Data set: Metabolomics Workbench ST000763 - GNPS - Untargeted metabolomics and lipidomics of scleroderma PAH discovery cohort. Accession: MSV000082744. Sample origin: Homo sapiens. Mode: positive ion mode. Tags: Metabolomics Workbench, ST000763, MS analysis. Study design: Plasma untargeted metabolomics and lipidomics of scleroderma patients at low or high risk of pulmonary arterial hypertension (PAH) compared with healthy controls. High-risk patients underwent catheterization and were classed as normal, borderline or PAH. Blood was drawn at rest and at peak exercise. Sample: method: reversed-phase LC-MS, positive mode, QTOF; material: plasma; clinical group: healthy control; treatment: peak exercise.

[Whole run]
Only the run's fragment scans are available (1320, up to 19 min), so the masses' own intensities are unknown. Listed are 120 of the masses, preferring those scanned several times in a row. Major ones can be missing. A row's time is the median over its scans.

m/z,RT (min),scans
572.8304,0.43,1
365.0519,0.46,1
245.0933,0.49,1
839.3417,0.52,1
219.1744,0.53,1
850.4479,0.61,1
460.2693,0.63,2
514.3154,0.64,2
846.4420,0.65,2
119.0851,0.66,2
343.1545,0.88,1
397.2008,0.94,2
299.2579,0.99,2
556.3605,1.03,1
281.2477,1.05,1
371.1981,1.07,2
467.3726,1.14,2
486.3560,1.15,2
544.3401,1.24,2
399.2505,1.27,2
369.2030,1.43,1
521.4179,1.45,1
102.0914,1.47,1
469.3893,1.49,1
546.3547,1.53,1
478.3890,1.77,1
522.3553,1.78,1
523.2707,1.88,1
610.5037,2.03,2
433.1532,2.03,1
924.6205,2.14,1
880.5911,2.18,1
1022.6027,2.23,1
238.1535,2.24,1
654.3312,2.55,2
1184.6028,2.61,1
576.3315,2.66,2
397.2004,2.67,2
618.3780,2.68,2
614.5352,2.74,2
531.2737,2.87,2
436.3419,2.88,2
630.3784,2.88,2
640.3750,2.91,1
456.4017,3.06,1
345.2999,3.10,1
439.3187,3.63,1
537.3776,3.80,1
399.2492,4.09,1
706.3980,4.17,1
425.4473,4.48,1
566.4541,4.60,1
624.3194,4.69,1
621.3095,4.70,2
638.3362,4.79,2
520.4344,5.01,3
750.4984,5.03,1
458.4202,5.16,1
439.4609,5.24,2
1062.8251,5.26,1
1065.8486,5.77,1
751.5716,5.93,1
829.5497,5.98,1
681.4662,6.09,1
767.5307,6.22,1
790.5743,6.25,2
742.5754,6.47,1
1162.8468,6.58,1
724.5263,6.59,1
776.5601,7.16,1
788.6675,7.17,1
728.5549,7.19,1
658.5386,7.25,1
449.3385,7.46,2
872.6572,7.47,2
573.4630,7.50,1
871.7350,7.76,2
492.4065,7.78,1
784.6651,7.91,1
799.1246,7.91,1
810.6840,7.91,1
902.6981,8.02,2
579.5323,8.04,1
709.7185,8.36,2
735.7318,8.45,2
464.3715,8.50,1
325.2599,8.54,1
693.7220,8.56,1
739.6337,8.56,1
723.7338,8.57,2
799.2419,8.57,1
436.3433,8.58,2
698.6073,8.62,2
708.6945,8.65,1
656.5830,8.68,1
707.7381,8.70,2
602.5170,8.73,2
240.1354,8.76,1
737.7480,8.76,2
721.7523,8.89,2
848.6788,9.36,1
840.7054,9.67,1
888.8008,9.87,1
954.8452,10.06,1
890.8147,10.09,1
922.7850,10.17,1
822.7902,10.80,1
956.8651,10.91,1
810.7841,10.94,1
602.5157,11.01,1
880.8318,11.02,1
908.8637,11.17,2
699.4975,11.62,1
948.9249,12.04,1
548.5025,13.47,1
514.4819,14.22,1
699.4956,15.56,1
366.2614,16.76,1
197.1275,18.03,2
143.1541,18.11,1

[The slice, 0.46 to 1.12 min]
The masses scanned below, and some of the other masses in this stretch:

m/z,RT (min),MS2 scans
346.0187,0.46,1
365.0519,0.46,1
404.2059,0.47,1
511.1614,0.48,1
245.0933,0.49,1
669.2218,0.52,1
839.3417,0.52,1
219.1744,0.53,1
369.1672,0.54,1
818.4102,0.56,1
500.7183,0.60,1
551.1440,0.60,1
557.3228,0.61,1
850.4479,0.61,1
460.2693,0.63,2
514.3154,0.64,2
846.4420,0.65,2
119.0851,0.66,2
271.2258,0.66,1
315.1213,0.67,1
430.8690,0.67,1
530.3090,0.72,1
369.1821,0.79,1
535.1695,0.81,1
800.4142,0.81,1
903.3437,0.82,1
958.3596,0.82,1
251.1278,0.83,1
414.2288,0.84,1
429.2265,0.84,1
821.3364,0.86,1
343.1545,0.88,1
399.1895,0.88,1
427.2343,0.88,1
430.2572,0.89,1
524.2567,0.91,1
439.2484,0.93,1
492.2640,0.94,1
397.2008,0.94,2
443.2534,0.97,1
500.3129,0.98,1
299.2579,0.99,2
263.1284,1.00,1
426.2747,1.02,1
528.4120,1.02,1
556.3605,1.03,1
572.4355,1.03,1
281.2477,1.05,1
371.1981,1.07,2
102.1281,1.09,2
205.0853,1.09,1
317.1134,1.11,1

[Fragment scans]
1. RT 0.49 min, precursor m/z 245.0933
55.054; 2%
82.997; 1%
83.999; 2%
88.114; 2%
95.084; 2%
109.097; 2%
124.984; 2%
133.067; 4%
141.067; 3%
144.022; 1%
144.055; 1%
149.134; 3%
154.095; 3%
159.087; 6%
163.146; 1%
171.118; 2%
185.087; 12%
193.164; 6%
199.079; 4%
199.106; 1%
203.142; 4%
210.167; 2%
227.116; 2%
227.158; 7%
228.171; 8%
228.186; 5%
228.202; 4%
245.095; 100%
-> Small ions: 55.054 C4H7+. Formula: undetermined. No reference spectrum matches.

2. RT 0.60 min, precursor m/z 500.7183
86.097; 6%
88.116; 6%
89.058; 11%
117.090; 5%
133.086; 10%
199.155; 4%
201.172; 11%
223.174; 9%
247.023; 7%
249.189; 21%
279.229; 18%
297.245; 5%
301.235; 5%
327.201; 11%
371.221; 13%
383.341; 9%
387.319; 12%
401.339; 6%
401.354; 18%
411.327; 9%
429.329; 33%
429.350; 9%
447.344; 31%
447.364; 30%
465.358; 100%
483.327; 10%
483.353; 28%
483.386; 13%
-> Small ions: 133.086 C6H13O3+, 86.097 C5H12N+. Formula: undetermined. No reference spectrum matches.

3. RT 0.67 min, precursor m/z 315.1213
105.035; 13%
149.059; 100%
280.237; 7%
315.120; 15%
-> Likely Diethylene glycol dibenzoate, O=C(OCCOCCOC(=O)c1ccccc1)c1ccccc1 (C18H18O5, [M+H]+). A better scan would help confirm this. (p = 0.76).
Peaks: 105.035: C7H5O+ benzoyl | 149.059: C9H9O2+ (piece *CCOC(=O)c1ccccc1) | 315.120: C18H19O5+ precursor
Possible structures for C18H18O5 [M+H]+ (probability): Diethylene glycol dibenzoate, O=C(OCCOCCOC(=O)c1ccccc1)c1ccccc1 0.76 | something else 0.24

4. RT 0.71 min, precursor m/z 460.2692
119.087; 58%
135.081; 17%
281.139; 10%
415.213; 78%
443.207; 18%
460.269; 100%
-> Ion formula probably C26H38NO6+. (p = 0.59).
Peaks: 119.087: C9H11+ | 135.081: C9H11O+ | 281.139: C15H21O5+ (loss of C11H17NO) | 415.213: C24H31O6+ (loss of C2H7N) | 460.269: C26H38NO6+ precursor

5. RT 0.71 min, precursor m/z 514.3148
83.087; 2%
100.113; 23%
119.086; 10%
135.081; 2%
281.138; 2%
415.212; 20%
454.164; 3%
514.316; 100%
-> Candidate ion formulas, none certain: C30H44NO6+ 0.51. Assuming C30H44NO6+: peaks explained: 415.212 C24H31O6+, 281.138 C15H21O5+, 135.081 C9H11O+, 119.086 C9H11+, 100.113 C6H14N+. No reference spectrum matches.

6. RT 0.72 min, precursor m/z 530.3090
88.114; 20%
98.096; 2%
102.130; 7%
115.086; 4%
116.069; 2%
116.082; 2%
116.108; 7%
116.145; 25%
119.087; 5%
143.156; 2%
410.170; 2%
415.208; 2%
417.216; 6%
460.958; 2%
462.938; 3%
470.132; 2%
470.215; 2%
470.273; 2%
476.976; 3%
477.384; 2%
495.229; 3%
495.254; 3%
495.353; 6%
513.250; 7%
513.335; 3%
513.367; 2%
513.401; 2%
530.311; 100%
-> Small ions: 119.087 C9H11+, 116.108 C6H14NO+, 116.082 C4H10N3O+, 115.086 C5H11N2O+, 98.096 C6H12N+. Formula: undetermined. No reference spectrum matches.

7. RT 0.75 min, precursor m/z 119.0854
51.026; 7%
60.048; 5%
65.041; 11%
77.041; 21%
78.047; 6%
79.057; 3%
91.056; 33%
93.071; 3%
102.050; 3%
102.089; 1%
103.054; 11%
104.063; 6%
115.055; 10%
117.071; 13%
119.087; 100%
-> Ion formula probably C9H11+. Possibly formed in the source.

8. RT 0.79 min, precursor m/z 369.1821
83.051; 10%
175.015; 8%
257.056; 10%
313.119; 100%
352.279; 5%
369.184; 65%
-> Ion formula probably C21H25N2O4+. (p = 0.73).
Peaks: 257.056: C13H9N2O4+ (loss of C8H16) | 313.119: C17H17N2O4+ (loss of C4H8) | 369.184: C21H25N2O4+ precursor

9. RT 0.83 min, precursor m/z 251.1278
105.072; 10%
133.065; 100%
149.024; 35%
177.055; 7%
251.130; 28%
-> Likely formula C14H18O4 ([M+H]+, ion C14H19O4+). (p = 0.80).
Peaks: 133.065: C9H9O+ (loss of C5H10O3) | 149.024: C8H5O3+ (loss of C6H14O) | 177.055: C10H9O3+ (loss of C4H10O) | 251.130: C14H19O4+ precursor

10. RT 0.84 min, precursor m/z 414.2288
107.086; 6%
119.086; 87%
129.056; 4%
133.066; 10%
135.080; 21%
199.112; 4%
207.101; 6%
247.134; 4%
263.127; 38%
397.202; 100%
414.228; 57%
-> Likely formula C24H28O5 ([M+NH4]+, ion C24H32NO5+). (p = 0.88).
Peaks: 107.086: C8H11+ | 119.086: C9H11+ | 133.066: C9H9O+ | 135.080: C9H11O+ | 199.112: C14H15O+ | 207.101: C12H15O3+ | 247.134: C15H19O3+ (loss of C9H13NO2) | 263.127: C15H19O4+ (loss of C9H13NO) | 397.202: C24H29O5+ (loss of NH3) | 414.228: C24H32NO5+ precursor

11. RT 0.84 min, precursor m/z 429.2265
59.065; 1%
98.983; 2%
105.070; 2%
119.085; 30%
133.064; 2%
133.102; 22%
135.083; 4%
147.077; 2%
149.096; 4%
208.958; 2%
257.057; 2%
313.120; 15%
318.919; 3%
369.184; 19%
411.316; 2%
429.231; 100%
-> Small ions: 147.077 C5H11N2O3+, 133.102 C10H13+, 119.085 C9H11+, 105.070 C8H9+. Formula: undetermined. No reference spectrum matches.

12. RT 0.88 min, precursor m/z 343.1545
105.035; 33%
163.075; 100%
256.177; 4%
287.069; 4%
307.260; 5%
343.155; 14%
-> Ion formula probably C20H23O5+. This ion alone may not settle the call.

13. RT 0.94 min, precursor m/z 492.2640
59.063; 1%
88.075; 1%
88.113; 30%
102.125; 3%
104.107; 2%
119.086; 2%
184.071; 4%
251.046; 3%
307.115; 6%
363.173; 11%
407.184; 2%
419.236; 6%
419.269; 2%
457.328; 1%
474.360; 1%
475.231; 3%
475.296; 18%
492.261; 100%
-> Small ions: 119.086 C9H11+, 104.107 C5H14NO+. Formula: undetermined. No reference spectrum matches.

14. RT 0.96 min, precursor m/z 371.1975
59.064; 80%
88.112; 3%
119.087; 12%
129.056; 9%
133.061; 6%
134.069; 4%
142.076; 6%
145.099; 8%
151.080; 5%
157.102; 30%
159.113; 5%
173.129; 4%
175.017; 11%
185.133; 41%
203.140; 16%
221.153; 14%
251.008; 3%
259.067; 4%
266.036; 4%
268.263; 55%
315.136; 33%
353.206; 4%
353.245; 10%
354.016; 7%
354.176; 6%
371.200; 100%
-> Precursor loses C4H8 to 315.136. Small ions: 157.102 C12H13+, 119.087 C9H11+. Formula: undetermined. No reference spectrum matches.

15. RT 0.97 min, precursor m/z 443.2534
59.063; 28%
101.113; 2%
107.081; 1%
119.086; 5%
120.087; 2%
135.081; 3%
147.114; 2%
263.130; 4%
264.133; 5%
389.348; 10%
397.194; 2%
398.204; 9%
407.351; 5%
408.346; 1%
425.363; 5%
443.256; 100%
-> Small ions: 135.081 C9H11O+, 119.086 C9H11+. Formula: undetermined. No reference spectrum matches.

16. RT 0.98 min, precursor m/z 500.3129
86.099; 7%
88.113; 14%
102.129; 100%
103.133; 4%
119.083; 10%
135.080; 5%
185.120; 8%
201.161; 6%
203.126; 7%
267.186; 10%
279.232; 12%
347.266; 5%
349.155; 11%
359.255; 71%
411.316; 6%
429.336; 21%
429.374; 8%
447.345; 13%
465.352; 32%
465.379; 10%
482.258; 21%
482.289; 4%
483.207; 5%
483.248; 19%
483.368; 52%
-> Ion formula probably C29H38N7O+. (p = 0.59).
Peaks: 88.113: C5H14N+ | 102.129: C6H16N+ | 135.080: C9H11O+ | 267.186: C18H23N2+ | 279.232: C16H29N3O+• | 359.255: C19H31N6O+ (loss of C10H7N)
Possible structures for C29H37N7O [M+H]+ (probability): CCCN(CCC)Cc1ccc(NC(=O)c2ccc(CN(Cc3ncc[nH]3)Cc3ncc[nH]3)cc2)cc1 0.15 | CCCN(CCC)Cc1ccc(NC(=O)c2ccc(CN(Cc3ccn[nH]3)Cc3ncc[nH]3)cc2)cc1 0.04 | something else 0.81

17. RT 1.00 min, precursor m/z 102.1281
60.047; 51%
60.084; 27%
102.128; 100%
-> Ion formula probably C6H16N+.

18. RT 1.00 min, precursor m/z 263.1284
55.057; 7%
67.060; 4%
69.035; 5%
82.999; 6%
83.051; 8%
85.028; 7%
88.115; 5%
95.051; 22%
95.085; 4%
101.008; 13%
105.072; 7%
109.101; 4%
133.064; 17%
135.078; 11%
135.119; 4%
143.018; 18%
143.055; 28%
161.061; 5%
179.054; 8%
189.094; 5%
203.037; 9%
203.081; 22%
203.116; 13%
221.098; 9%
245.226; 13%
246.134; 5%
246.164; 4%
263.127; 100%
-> Composition C15H19O4+; not identified further. A better scan would help confirm this.

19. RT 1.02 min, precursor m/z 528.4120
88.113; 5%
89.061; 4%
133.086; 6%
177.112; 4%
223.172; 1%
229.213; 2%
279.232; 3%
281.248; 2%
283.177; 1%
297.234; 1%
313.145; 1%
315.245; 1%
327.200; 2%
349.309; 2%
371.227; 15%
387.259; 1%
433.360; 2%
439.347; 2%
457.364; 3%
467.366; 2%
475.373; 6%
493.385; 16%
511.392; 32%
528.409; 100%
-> Composition C26H58NO9+; not identified further. A better scan would help confirm this.

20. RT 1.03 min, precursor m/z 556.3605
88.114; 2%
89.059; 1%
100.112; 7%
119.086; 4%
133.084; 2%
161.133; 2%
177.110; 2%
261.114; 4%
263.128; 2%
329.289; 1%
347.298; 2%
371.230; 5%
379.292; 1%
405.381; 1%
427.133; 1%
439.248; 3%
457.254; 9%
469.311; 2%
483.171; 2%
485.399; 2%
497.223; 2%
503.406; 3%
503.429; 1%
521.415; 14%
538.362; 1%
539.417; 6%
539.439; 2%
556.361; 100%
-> Small ions: 161.133 C12H17+, 119.086 C9H11+, 100.112 C6H14N+, 89.059 C4H9O2+. Formula: undetermined. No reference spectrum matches.

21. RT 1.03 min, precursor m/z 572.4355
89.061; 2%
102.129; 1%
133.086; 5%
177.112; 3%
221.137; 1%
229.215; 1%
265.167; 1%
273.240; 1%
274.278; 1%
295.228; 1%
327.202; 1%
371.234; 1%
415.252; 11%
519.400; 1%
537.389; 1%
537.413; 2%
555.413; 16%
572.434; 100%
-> [M+NH4]+ of C28H58O10; a weak lead is CCCCCCCCCCOCCOCCOCCOCCOCCOCCOCCOCCOCCO or something close to it. (p = 0.51).
Peaks: 89.061: C4H9O2+ | 133.086: C6H13O3+ | 177.112: C8H17O4+ | 229.215: C14H29O2+ | 295.228: C18H31O3+ | 327.202: C14H31O8+ | 555.413: C28H59O10+ (loss of NH3) | 572.434: C28H62NO10+ precursor

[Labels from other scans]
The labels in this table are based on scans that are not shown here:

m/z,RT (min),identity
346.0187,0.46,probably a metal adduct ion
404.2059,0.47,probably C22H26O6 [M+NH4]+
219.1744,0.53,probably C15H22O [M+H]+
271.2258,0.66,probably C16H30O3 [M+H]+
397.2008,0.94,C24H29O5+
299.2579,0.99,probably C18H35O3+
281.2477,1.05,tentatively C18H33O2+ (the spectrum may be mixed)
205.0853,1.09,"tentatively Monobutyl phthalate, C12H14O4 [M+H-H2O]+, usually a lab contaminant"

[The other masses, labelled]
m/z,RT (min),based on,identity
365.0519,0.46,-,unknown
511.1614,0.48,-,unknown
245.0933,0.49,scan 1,unknown
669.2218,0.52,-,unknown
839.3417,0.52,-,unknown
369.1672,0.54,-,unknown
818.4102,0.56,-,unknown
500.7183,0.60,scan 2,unknown
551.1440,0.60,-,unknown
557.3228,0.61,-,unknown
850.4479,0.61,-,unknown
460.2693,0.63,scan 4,tentatively C26H38NO6+
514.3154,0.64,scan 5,unknown
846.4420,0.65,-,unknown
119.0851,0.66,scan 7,tentatively C9H11+
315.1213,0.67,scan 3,"likely Diethylene glycol dibenzoate, C18H18O5 [M+H]+, usually a lab contaminant"
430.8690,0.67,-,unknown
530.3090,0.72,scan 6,unknown
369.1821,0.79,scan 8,tentatively C21H25N2O4+
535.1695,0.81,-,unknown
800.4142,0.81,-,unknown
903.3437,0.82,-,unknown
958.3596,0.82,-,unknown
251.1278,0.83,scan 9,probably C14H18O4 [M+H]+
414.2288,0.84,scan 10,probably C24H28O5 [M+NH4]+
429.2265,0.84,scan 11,unknown
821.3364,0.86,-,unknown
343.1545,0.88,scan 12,tentatively C20H23O5+
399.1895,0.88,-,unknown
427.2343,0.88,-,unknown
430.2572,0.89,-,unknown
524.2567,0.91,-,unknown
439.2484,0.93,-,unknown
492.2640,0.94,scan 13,unknown
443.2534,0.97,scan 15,unknown
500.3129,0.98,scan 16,tentatively C29H38N7O+
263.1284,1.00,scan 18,probably C15H19O4+
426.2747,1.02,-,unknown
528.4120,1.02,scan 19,probably C26H58NO9+
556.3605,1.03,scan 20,unknown
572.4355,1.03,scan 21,"tentatively CCCCCCCCCCOCCOCCOCCOCCOCCOCCOCCOCCOCCO or an isomer, C28H58O10 [M+NH4]+, usually a lab contaminant"
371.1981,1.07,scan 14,unknown
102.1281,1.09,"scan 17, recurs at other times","tentatively C6H16N+ (perhaps background, or a peak's tail)"
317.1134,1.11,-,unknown